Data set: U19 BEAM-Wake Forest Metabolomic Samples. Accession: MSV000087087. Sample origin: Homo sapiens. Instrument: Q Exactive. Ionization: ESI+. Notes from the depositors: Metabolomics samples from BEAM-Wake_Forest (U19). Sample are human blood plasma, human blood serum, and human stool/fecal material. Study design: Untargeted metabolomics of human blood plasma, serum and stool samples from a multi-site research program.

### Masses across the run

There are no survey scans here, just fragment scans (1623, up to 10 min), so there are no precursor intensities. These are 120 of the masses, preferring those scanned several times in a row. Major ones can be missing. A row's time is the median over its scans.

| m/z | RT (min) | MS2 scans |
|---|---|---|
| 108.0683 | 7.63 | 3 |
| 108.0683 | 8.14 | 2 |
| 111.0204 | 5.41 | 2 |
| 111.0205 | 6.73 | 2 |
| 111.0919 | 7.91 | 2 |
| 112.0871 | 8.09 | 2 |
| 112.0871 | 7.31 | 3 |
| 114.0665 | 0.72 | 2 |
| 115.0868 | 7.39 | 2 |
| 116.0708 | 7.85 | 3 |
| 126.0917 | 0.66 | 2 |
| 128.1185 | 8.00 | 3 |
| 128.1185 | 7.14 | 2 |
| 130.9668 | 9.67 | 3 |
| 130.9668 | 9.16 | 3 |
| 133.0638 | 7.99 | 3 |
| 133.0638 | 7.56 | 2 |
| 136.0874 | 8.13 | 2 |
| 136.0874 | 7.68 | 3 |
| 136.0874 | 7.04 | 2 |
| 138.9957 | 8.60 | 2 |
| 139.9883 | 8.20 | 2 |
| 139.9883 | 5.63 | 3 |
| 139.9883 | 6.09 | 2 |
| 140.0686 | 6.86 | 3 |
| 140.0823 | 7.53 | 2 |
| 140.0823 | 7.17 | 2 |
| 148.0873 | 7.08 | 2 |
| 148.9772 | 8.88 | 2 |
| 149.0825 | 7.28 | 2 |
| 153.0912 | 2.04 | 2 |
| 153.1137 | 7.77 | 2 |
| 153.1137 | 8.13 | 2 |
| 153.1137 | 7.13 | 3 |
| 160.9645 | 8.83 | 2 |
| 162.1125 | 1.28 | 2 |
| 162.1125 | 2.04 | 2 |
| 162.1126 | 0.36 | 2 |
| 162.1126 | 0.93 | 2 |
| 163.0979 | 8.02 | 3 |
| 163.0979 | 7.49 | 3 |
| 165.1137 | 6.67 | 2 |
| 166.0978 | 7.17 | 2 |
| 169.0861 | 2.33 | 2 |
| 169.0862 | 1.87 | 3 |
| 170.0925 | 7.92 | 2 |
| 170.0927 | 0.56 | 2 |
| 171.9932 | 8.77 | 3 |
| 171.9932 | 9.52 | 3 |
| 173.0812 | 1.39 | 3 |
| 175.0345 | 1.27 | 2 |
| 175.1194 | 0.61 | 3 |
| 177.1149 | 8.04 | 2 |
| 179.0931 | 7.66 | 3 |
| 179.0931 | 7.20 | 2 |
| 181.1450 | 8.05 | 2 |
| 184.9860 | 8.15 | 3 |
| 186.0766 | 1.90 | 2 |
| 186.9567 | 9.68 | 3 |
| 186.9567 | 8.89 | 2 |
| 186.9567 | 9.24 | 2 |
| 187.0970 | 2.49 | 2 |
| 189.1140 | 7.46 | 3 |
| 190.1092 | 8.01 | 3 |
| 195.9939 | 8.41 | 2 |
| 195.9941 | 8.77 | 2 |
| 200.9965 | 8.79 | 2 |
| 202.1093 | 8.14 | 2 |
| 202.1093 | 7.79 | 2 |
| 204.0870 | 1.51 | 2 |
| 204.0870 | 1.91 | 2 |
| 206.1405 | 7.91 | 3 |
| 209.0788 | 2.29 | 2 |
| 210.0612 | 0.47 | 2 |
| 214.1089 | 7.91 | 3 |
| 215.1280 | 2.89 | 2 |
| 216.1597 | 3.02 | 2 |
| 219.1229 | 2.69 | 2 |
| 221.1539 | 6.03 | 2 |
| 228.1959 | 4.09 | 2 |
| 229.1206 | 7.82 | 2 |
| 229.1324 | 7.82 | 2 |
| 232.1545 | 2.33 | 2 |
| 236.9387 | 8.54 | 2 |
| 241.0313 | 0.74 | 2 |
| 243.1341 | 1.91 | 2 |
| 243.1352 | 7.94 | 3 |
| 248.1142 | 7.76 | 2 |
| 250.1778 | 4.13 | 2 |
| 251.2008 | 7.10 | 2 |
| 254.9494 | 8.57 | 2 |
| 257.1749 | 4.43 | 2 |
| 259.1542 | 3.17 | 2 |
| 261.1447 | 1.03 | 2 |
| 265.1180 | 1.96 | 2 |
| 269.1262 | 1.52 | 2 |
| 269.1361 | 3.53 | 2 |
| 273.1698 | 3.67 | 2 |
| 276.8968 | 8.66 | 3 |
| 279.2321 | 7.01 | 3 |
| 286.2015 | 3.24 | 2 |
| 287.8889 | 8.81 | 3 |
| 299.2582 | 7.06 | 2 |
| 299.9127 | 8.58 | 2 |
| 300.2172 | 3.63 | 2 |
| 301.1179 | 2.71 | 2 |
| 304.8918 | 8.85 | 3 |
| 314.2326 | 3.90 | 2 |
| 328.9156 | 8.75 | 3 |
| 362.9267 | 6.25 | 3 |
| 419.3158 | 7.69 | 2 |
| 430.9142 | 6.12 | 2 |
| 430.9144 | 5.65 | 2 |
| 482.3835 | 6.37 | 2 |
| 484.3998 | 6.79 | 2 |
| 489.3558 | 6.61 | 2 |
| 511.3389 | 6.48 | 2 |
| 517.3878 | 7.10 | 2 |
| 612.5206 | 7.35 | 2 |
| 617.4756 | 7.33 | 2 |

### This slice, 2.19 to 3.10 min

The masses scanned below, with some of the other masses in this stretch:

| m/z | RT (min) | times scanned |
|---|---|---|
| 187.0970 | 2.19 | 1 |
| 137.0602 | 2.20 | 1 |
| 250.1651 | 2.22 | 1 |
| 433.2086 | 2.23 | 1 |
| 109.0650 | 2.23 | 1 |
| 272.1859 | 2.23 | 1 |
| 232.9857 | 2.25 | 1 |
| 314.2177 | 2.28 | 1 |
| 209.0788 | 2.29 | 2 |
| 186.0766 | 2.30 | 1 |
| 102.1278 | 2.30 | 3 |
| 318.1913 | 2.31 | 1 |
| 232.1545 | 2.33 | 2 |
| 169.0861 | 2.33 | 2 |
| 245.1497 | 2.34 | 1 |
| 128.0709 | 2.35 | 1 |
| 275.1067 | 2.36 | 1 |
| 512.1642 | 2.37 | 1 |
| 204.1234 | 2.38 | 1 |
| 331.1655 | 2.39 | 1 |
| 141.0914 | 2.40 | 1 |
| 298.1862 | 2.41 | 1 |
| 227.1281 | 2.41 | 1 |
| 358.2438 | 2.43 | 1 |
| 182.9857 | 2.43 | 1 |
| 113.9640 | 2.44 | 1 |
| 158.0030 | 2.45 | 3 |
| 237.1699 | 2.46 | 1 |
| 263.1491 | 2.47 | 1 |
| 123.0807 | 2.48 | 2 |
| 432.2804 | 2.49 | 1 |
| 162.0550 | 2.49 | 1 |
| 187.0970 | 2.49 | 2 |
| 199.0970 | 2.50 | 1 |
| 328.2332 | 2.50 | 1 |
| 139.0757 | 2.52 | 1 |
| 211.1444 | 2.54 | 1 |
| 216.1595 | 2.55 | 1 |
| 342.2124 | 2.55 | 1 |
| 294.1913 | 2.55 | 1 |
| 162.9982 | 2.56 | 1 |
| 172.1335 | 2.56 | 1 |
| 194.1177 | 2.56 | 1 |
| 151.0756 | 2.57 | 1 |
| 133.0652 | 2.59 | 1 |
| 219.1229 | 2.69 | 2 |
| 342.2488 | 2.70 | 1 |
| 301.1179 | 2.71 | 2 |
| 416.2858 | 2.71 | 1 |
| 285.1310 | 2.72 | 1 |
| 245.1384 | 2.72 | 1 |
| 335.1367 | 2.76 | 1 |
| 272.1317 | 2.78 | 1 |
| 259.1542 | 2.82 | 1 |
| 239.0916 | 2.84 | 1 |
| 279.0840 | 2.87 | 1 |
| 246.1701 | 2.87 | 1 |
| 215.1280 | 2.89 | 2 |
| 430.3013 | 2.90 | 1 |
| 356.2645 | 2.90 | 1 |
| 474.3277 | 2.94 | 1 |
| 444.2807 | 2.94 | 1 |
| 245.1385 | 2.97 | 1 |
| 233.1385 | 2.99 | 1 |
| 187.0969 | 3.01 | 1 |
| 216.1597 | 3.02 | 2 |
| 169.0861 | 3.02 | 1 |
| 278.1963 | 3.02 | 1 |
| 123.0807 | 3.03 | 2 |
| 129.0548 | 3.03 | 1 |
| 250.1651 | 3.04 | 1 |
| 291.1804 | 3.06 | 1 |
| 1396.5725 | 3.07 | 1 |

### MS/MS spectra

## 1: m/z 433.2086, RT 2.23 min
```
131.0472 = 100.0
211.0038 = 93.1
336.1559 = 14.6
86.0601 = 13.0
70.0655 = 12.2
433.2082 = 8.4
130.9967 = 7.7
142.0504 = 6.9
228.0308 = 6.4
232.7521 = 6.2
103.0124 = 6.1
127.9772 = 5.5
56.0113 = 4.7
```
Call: Fragments with one fitting formula: 142.0504 C6H8NO3+, 86.0601 C4H8NO+, 70.0655 C4H8N+. No formula scored well. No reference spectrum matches.

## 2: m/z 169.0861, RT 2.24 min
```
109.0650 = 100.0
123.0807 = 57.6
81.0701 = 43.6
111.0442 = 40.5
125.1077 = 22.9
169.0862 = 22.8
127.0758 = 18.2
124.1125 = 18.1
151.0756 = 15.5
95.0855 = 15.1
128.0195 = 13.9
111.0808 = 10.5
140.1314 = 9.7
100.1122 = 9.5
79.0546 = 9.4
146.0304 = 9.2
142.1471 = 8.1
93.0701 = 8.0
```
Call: The ion is C9H13O3+. Estimated probability 1.00.
Assigned peaks:
- 79.0546: C6H7+
- 81.0701: C6H9+
- 93.0701: C7H9+
- 95.0855: C7H11+
- 109.0650: C7H9O+
- 111.0442: C6H7O2+
- 111.0808: C7H11O+
- 123.0807: C8H11O+
- 127.0758: C7H11O2+
- 151.0756: C9H11O2+
- 169.0862: precursor

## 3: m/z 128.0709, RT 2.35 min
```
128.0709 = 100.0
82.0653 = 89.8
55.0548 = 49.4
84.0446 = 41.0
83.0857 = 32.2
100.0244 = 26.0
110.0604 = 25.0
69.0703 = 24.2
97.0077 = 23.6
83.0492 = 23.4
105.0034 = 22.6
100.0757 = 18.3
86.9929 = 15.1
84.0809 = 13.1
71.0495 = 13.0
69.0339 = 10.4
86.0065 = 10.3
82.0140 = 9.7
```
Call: C6H10NO2+; most likely C6H9NO2 as [M+H]+. No structure assigned. Estimated probability 0.75.
Chance of each structure for C6H11NO3 [M+H-H2O]+:
- 0.10 Allysine, NC(CCCC=O)C(=O)O
- 0.05 5-oxo-norleucine, CC(=O)CCC(N)C(=O)O
- 0.85 not listed
Assigned peaks:
- 55.0548: C4H7+
- 69.0339: C4H5O+
- 69.0703: C5H9+
- 71.0495: C4H7O+
- 82.0653: C5H8N+
- 83.0492: C5H7O+
- 84.0446: C4H6NO+
- 84.0809: C5H10N+
- 100.0757: C5H10NO+
- 110.0604: C6H8NO+
- 128.0709: precursor

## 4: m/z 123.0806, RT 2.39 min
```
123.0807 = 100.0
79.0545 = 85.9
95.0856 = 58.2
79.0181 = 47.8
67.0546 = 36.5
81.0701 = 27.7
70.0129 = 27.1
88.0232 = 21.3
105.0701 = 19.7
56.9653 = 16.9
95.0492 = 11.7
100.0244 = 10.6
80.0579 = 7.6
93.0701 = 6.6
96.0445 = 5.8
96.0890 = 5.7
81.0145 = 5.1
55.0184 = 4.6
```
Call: The ion is C8H11O+. Estimated probability 1.00.
Assigned peaks:
- 55.0184: C3H3O+
- 67.0546: C5H7+
- 79.0181: C5H3O+
- 79.0545: C6H7+
- 81.0701: C6H9+
- 93.0701: C7H9+
- 95.0492: C6H7O+
- 95.0856: C7H11+
- 105.0701: C8H9+
- 123.0807: precursor

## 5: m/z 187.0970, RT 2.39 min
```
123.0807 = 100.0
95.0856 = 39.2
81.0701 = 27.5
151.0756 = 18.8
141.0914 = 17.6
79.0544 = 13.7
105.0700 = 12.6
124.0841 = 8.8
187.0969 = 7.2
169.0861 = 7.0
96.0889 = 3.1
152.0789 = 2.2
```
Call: The ion is C9H15O4+. Estimated probability 1.00.
Assigned peaks:
- 79.0544: C6H7+
- 81.0701: C6H9+
- 95.0856: C7H11+
- 105.0700: C8H9+
- 123.0807: C8H11O+
- 141.0914: C8H13O2+
- 151.0756: C9H11O2+
- 169.0861: C9H13O3+
- 187.0969: precursor

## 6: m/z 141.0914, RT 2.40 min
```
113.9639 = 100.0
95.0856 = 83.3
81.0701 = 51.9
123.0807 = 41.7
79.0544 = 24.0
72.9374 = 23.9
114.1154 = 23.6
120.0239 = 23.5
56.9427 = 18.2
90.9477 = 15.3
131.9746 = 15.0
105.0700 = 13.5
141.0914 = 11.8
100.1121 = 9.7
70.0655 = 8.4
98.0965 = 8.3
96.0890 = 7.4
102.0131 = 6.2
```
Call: The ion is C8H13O2+.

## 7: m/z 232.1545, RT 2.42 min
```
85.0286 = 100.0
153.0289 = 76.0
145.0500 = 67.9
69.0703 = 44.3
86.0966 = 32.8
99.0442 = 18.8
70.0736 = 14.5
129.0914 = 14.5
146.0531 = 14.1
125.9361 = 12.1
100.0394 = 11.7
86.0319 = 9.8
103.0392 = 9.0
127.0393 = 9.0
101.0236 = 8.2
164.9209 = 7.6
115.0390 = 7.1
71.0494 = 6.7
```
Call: Best ion formula, uncertain: C11H22NO4+. Estimated probability 0.81.
Assigned peaks:
- 69.0703: C5H9+
- 71.0494: C4H7O+
- 85.0286: C4H5O2+
- 99.0442: C5H7O2+
- 101.0236: C4H5O3+
- 103.0392: C4H7O3+
- 115.0390: C5H7O3+
- 127.0393: C6H7O3+
- 129.0914: C7H13O2+
- 145.0500: C6H9O4+

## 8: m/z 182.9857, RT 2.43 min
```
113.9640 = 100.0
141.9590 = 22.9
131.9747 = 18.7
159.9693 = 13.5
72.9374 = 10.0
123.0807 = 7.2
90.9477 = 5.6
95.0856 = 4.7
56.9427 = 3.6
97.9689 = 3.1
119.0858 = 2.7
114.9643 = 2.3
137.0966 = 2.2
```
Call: Reads as inorganic or metal-containing ion. Estimated probability 0.80.

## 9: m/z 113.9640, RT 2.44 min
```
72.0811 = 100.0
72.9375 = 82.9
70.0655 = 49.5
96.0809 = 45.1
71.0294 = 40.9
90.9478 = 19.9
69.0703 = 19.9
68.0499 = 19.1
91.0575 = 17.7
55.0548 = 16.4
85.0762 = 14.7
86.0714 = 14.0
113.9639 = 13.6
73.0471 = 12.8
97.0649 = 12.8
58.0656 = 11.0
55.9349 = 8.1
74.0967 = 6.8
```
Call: Probably not a sample metabolite as such: iron adduct ion, FeC2H4NO+. A better scan would help confirm this. Estimated probability 0.95.

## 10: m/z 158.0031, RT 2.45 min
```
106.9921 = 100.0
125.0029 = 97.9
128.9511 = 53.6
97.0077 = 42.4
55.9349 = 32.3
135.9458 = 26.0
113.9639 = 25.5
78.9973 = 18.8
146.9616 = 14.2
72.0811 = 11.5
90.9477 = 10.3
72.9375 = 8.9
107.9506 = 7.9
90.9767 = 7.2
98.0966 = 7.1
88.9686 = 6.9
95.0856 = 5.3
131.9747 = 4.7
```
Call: Reads as inorganic or metal-containing ion. A better scan would help confirm this. Estimated probability 0.78.

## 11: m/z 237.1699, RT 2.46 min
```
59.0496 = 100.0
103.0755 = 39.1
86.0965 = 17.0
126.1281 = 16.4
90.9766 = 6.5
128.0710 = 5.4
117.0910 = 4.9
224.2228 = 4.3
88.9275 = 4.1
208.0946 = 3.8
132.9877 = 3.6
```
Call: Fragments with one fitting formula: 126.1281 C8H16N+, 103.0755 C5H11O2+, 86.0965 C5H12N+, 59.0496 C3H7O+. Possible markers: 86.0965 (leucine or isoleucine immonium). No formula scored well. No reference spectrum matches.

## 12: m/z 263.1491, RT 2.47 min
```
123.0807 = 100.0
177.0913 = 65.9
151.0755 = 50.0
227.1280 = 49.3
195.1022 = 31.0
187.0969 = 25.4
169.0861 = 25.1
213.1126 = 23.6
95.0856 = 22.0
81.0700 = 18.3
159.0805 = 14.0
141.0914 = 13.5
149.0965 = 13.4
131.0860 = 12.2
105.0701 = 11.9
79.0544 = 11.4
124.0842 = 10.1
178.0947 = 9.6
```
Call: C12H23O6+; most likely C12H22O6 as [M+H]+. No structure assigned. Estimated probability 0.90.
Assigned peaks:
- 79.0544: C6H7+
- 81.0700: C6H9+
- 95.0856: C7H11+
- 105.0701: C8H9+
- 123.0807: C8H11O+
- 131.0860: C10H11+
- 141.0914: C8H13O2+
- 149.0965: C10H13O+
- 151.0755: C9H11O2+
- 159.0805: C11H11O+
- 169.0861: C9H13O3+
- 177.0913: C11H13O2+
- 187.0969: C9H15O4+
- 195.1022: C11H15O3+
- 213.1126: C11H17O4+
- 227.1280: C12H19O4+

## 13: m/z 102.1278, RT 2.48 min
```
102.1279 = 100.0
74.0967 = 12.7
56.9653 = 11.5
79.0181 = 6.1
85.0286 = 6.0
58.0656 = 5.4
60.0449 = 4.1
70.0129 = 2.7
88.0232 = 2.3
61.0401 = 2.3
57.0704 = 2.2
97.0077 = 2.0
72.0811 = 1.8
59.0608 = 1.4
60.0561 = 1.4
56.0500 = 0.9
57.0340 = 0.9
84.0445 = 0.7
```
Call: C6H16N+; most likely C6H15N as [M+H]+. No structure assigned.

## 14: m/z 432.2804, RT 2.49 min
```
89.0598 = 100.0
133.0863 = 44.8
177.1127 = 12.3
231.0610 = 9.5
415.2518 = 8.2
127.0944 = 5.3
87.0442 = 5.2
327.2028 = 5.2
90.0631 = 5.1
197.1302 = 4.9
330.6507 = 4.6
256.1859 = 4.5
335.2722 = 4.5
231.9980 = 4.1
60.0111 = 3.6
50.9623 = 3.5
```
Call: Tentatively Nonaethylene glycol, OCCOCCOCCOCCOCCOCCOCCOCCOCCO (C18H38O10, [M+NH4]+). Estimated probability 0.64. Likely class: Organooxygen compounds. A better scan would help confirm this.
Chance of each structure for C18H38O10 [M+NH4]+:
- 0.64 Nonaethylene glycol, OCCOCCOCCOCCOCCOCCOCCOCCOCCO
- 0.36 not listed
Assigned peaks:
- 87.0442: C4H7O2+
- 89.0598: C4H9O2+
- 133.0863: C6H13O3+
- 177.1127: C8H17O4+
- 327.2028: C14H31O8+

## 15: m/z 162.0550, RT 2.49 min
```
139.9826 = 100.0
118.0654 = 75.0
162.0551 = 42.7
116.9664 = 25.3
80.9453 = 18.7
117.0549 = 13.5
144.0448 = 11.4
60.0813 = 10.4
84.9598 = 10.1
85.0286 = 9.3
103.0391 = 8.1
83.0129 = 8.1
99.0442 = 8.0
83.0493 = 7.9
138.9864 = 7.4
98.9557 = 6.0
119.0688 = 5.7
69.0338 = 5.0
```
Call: C9H8NO2+; most likely C9H7NO2 as [M+H]+. No structure assigned. Some main peaks are unassigned, so the spectrum may be mixed.

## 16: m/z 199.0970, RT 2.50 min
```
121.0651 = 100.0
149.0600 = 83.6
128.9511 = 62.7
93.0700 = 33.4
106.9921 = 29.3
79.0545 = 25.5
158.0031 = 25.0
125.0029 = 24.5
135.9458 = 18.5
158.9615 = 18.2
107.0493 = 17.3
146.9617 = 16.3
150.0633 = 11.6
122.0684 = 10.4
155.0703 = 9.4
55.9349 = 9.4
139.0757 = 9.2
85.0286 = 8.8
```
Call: C10H15O4+; most likely C10H14O4 as [M+H]+. No structure assigned. Estimated probability 0.75.
Assigned peaks:
- 79.0545: C6H7+
- 85.0286: C4H5O2+
- 93.0700: C7H9+
- 107.0493: C7H7O+
- 121.0651: C8H9O+
- 139.0757: C8H11O2+
- 149.0600: C9H9O2+
- 155.0703: C8H11O3+

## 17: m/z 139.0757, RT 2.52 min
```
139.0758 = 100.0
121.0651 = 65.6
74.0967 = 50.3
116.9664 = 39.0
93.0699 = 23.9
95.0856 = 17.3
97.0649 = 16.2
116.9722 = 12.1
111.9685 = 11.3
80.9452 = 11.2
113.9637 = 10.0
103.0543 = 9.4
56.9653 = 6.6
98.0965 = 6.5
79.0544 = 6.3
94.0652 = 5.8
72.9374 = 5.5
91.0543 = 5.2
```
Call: The ion is C8H11O2+. A better scan would help confirm this.

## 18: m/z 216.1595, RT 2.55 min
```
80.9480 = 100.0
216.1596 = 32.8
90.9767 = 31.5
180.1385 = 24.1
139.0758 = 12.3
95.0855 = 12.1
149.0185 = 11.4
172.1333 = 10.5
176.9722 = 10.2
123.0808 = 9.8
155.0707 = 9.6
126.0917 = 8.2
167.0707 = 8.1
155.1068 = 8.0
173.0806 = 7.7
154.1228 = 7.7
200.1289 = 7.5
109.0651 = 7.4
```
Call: The ion is C11H22NO3+. A better scan would help confirm this. Some main peaks are unassigned, so the spectrum may be mixed.

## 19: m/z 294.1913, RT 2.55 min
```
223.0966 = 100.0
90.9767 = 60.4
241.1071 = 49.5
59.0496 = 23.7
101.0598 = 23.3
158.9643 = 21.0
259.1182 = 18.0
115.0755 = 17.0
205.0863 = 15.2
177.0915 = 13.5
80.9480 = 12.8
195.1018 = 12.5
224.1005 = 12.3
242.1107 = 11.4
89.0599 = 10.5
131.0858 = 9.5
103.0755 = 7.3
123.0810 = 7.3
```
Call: Best ion formula, uncertain: C13H28NO6+. A better scan would help confirm this. Some main peaks are unassigned, so the spectrum may be mixed.

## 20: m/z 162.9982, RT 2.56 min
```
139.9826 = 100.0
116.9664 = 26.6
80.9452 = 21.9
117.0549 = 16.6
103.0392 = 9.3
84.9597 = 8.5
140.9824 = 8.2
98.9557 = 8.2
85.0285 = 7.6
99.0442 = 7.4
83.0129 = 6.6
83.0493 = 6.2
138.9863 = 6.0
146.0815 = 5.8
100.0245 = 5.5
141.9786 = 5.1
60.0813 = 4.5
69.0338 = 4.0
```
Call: Reads as inorganic or metal-containing ion. A better scan would help confirm this. Estimated probability 0.78.

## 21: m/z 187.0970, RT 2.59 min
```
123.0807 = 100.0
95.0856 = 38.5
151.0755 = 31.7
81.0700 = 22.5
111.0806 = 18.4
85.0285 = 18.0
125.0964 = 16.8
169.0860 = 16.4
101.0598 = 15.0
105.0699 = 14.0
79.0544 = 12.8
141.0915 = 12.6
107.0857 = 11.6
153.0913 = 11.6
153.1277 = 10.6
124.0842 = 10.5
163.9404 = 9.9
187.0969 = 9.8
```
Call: The ion is C9H15O4+. Estimated probability 1.00.
Assigned peaks:
- 79.0544: C6H7+
- 81.0700: C6H9+
- 85.0285: C4H5O2+
- 95.0856: C7H11+
- 101.0598: C5H9O2+
- 105.0699: C8H9+
- 107.0857: C8H11+
- 111.0806: C7H11O+
- 123.0807: C8H11O+
- 125.0964: C8H13O+
- 141.0915: C8H13O2+
- 151.0755: C9H11O2+
- 169.0860: C9H13O3+
- 187.0969: precursor

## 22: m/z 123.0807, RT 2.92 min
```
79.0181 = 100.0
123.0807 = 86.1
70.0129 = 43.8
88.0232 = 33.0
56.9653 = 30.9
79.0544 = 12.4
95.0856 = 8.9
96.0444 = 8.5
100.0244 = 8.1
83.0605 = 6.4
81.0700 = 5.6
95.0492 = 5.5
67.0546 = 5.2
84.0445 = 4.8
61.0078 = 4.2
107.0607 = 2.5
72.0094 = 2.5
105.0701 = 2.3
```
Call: C8H11O+; most likely C8H10O as [M+H]+. No structure assigned. Estimated probability 0.99.
Assigned peaks:
- 67.0546: C5H7+
- 79.0181: C5H3O+
- 79.0544: C6H7+
- 81.0700: C6H9+
- 95.0492: C6H7O+
- 95.0856: C7H11+
- 123.0807: precursor

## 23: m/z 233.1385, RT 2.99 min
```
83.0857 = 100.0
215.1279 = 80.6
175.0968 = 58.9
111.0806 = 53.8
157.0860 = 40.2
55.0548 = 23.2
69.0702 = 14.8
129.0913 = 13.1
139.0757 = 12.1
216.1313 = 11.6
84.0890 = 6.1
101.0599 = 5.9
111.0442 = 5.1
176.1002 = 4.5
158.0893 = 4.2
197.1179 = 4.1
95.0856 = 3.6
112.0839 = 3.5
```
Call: Tentatively 8-(3-hydroxypropoxy)-8-oxooctanoic acid, O=C(O)CCCCCCC(=O)OCCCO or a related isomer (C11H20O5, [M+H]+). Estimated probability 0.52.
Chance of each structure for C11H20O5 [M+H]+:
- 0.38 8-(3-hydroxypropoxy)-8-oxooctanoic acid, O=C(O)CCCCCCC(=O)OCCCO
- 0.04 CC(O)COC(=O)CCCCCCC(=O)O (in silico)
- 0.58 not listed
Assigned peaks:
- 55.0548: C4H7+
- 69.0702: C5H9+
- 83.0857: C6H11+
- 101.0599: C5H9O2+
- 111.0442: C6H7O2+
- 111.0806: C7H11O+
- 129.0913: C7H13O2+
- 139.0757: C8H11O2+
- 157.0860: C8H13O3+
- 175.0968: C8H15O4+
- 197.1179: C11H17O3+
- 215.1279: C11H19O4+

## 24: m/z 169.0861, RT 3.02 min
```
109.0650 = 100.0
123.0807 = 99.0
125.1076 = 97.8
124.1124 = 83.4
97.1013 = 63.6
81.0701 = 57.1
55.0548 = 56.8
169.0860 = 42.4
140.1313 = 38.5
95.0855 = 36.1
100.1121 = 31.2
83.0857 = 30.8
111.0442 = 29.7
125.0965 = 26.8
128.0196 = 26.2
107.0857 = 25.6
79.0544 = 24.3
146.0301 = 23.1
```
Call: C9H13O3+; most likely C9H12O3 as [M+H]+. No structure assigned. Estimated probability 0.89.
Chance of each structure for C9H12O3 [M+H]+:
- 0.10 3,5-dimethyl-5-(2-oxopropyl)furan-2-one, CC(=O)CC1(C)C=C(C)C(=O)O1
- 0.09 3-methyl-2-(3-oxobutyl)-2H-furan-5-one, CC(=O)CCC1OC(=O)C=C1C
- 0.06 CC(=O)CCC1=C(C)COC1=O (in silico)
- 0.75 not listed
Assigned peaks:
- 55.0548: C4H7+
- 79.0544: C6H7+
- 81.0701: C6H9+
- 83.0857: C6H11+
- 95.0855: C7H11+
- 97.1013: C7H13+
- 107.0857: C8H11+
- 109.0650: C7H9O+
- 111.0442: C6H7O2+
- 123.0807: C8H11O+
- 125.0965: C8H13O+
- 169.0860: precursor

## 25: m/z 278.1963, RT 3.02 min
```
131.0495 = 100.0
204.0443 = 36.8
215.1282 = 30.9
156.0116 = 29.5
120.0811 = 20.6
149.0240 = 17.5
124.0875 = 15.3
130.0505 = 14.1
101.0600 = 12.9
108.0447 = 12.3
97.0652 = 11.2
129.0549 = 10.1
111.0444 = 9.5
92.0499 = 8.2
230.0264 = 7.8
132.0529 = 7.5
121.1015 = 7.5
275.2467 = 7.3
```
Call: The ion is C13H28NO5+. A better scan would help confirm this. Estimated probability 0.96.
Assigned peaks:
- 97.0652: C6H9O+
- 101.0600: C5H9O2+
- 111.0444: C6H7O2+
- 121.1015: C9H13+
- 129.0549: C6H9O3+
- 131.0495: C9H7O+
- 215.1282: C11H19O4+

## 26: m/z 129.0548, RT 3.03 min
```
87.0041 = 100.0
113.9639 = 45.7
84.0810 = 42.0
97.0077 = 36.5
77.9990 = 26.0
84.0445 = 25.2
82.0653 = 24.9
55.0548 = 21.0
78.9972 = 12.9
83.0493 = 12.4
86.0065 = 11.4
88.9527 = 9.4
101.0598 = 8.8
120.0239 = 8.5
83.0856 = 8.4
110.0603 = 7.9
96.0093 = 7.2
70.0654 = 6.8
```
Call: Neutral losses: CH2O2 to 83.0493, C2H2O3 to 55.0548. Fragments with one fitting formula: 101.0598 C5H9O2+, 84.0445 C4H6NO+, 83.0493 C5H7O+, 55.0548 C4H7+. Possible markers: 84.0445 (glutamate or glutamine fragment). No formula scored well. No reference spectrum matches.

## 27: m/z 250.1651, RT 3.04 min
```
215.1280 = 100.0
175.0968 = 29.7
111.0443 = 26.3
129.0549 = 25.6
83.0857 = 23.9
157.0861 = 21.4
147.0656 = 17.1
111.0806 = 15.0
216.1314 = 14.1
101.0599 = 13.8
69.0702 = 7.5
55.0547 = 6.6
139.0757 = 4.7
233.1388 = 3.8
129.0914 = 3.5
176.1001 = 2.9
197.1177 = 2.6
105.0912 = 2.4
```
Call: Comes out with scan 23, and together they fit one molecule, C11H20O5, as [M+H]+ there and [M+NH4]+ here. Without that clue: Tentatively neopentyl glycol adipate, CC(C)(CO)COC(=O)CCCCC(=O)O (C11H20O5, [M+NH4]+). Estimated probability 0.63. Likely class: Hydroxy acids and derivatives.
Chance of each structure for C11H20O5 [M+NH4]+:
- 0.63 neopentyl glycol adipate, CC(C)(CO)COC(=O)CCCCC(=O)O
- 0.04 6-(2-hydroxypentoxy)-6-oxohexanoic acid, CCCC(O)COC(=O)CCCCC(=O)O
- 0.04 6-(3-hydroxypentoxy)-6-oxohexanoic acid, CCC(O)CCOC(=O)CCCCC(=O)O
- 0.03 6-(5-hydroxypentoxy)-6-oxohexanoic acid, O=C(O)CCCCC(=O)OCCCCCO
- 0.26 not listed
Assigned peaks:
- 55.0547: C4H7+
- 69.0702: C5H9+
- 83.0857: C6H11+
- 101.0599: C5H9O2+
- 111.0443: C6H7O2+
- 111.0806: C7H11O+
- 129.0549: C6H9O3+
- 139.0757: C8H11O2+
- 147.0656: C6H11O4+
- 157.0861: C8H13O3+
- 175.0968: C8H15O4+
- 215.1280: C11H19O4+

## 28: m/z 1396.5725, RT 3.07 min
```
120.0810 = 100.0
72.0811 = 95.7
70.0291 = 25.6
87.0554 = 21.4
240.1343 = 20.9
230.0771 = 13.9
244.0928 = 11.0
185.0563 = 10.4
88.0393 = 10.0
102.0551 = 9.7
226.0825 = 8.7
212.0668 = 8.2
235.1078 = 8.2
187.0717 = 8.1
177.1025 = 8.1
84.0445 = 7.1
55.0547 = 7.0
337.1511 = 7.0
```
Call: Fragments with one fitting formula: 120.0810 C8H10N+, 102.0551 C4H8NO2+, 88.0393 C3H6NO2+, 87.0554 C3H7N2O+, 84.0445 C4H6NO+, 72.0811 C4H10N+, 70.0291 C3H4NO+, 55.0547 C4H7+. Possible markers: 120.0810 (phenylalanine immonium). No formula scored well. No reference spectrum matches.

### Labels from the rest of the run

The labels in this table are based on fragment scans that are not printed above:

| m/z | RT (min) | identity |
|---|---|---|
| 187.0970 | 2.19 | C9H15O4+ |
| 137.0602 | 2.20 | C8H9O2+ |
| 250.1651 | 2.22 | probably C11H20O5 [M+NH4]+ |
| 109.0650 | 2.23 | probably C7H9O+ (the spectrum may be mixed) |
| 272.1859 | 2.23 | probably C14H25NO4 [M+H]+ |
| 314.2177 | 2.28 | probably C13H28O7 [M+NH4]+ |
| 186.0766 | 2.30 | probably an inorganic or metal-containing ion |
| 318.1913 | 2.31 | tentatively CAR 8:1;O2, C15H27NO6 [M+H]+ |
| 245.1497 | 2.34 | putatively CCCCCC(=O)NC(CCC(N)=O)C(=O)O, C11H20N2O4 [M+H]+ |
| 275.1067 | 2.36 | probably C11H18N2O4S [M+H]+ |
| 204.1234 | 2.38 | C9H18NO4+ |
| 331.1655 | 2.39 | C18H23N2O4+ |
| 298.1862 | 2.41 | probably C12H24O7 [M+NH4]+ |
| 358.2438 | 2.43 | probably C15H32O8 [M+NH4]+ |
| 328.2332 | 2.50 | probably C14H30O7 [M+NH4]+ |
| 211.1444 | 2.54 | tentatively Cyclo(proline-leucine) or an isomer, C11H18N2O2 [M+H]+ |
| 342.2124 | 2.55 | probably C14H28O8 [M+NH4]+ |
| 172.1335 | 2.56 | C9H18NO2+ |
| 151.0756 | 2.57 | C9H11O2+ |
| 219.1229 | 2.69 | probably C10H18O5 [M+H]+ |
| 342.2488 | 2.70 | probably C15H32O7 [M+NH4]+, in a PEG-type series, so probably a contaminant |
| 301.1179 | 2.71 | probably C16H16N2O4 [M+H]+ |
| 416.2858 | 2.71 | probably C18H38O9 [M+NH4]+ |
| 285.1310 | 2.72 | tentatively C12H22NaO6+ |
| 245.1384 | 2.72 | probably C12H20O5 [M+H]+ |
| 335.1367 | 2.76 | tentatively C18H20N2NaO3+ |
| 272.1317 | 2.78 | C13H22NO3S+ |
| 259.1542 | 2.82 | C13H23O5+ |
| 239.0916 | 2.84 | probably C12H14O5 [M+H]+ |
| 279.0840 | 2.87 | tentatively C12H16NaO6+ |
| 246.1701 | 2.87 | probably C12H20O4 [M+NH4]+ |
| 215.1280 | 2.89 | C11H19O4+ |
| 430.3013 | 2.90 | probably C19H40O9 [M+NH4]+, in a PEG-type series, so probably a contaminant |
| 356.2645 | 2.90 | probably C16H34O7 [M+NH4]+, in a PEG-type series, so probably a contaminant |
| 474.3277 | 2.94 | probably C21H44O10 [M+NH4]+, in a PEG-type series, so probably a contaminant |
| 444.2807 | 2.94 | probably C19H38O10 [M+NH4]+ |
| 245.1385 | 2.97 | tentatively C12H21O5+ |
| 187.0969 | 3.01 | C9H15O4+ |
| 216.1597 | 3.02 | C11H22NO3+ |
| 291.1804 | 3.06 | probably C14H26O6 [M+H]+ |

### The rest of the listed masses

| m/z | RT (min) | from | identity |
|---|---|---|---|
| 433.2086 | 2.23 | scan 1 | no label |
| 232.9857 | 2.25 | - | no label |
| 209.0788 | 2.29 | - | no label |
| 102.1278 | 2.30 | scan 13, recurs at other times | probably C6H15N [M+H]+ (perhaps background, or a peak's tail) |
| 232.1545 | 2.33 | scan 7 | tentatively C11H22NO4+ |
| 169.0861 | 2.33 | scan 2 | C9H13O3+ |
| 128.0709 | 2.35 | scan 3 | probably C6H9NO2 [M+H]+ |
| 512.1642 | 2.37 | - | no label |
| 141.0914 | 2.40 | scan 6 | probably C8H13O2+ |
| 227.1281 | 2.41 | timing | probably [M+H-2H2O]+ of the molecule that gives 263.1491 (C12H22O6) |
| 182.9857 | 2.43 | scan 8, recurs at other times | probably an inorganic or metal-containing ion (perhaps background, or a peak's tail) |
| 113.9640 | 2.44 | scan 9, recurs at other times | probably an iron adduct ion (perhaps background, or a peak's tail) |
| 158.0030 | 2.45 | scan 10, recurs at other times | probably an inorganic or metal-containing ion (perhaps background, or a peak's tail) |
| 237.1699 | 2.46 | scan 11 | no label |
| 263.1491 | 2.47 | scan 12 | probably C12H22O6 [M+H]+ |
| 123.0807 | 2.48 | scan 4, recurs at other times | C8H11O+ (perhaps background, or a peak's tail) |
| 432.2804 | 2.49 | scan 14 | tentatively Nonaethylene glycol, C18H38O10 [M+NH4]+, usually a lab contaminant |
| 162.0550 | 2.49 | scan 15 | probably C9H7NO2 [M+H]+ (the spectrum may be mixed) |
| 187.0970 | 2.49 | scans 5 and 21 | C9H15O4+ |
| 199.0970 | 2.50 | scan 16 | probably C10H14O4 [M+H]+ |
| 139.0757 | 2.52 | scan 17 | probably C8H11O2+ |
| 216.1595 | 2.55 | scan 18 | probably C11H22NO3+ (the spectrum may be mixed) |
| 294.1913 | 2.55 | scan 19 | tentatively C13H28NO6+ (the spectrum may be mixed) |
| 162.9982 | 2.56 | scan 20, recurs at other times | probably an inorganic or metal-containing ion (perhaps background, or a peak's tail) |
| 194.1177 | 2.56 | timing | probably [M+H-NH3]+ of the molecule that gives 211.1444 (tentatively Cyclo(proline-leucine) or an isomer) |
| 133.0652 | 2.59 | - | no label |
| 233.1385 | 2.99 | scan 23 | tentatively 8-(3-hydroxypropoxy)-8-oxooctanoic acid or an isomer, C11H20O5 [M+H]+ |
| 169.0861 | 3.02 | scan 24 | probably C9H12O3 [M+H]+ |
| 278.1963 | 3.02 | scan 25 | probably C13H28NO5+ |
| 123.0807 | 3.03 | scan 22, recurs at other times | probably C8H10O [M+H]+ (perhaps background, or a peak's tail) |
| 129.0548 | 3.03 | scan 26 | no label |
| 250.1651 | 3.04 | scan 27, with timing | tentatively neopentyl glycol adipate, C11H20O5 [M+NH4]+, usually a lab contaminant, though it may just be [M+NH4]+ of the molecule that gives 233.1385 (tentatively 8-(3-hydroxypropoxy)-8-oxooctanoic acid or an isomer) |
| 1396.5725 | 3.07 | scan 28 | no label |

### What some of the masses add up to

- At 2.47 min, 2 masses probably come from one molecule, C12H22O6: 263.1491 [M+H]+ and 227.1281 [M+H-2H2O]+.
- At 2.54 min, 2 masses probably come from one molecule, tentatively Cyclo(proline-leucine) or an isomer (C11H18N2O2): 211.1444 [M+H]+ and 194.1177 [M+H-NH3]+.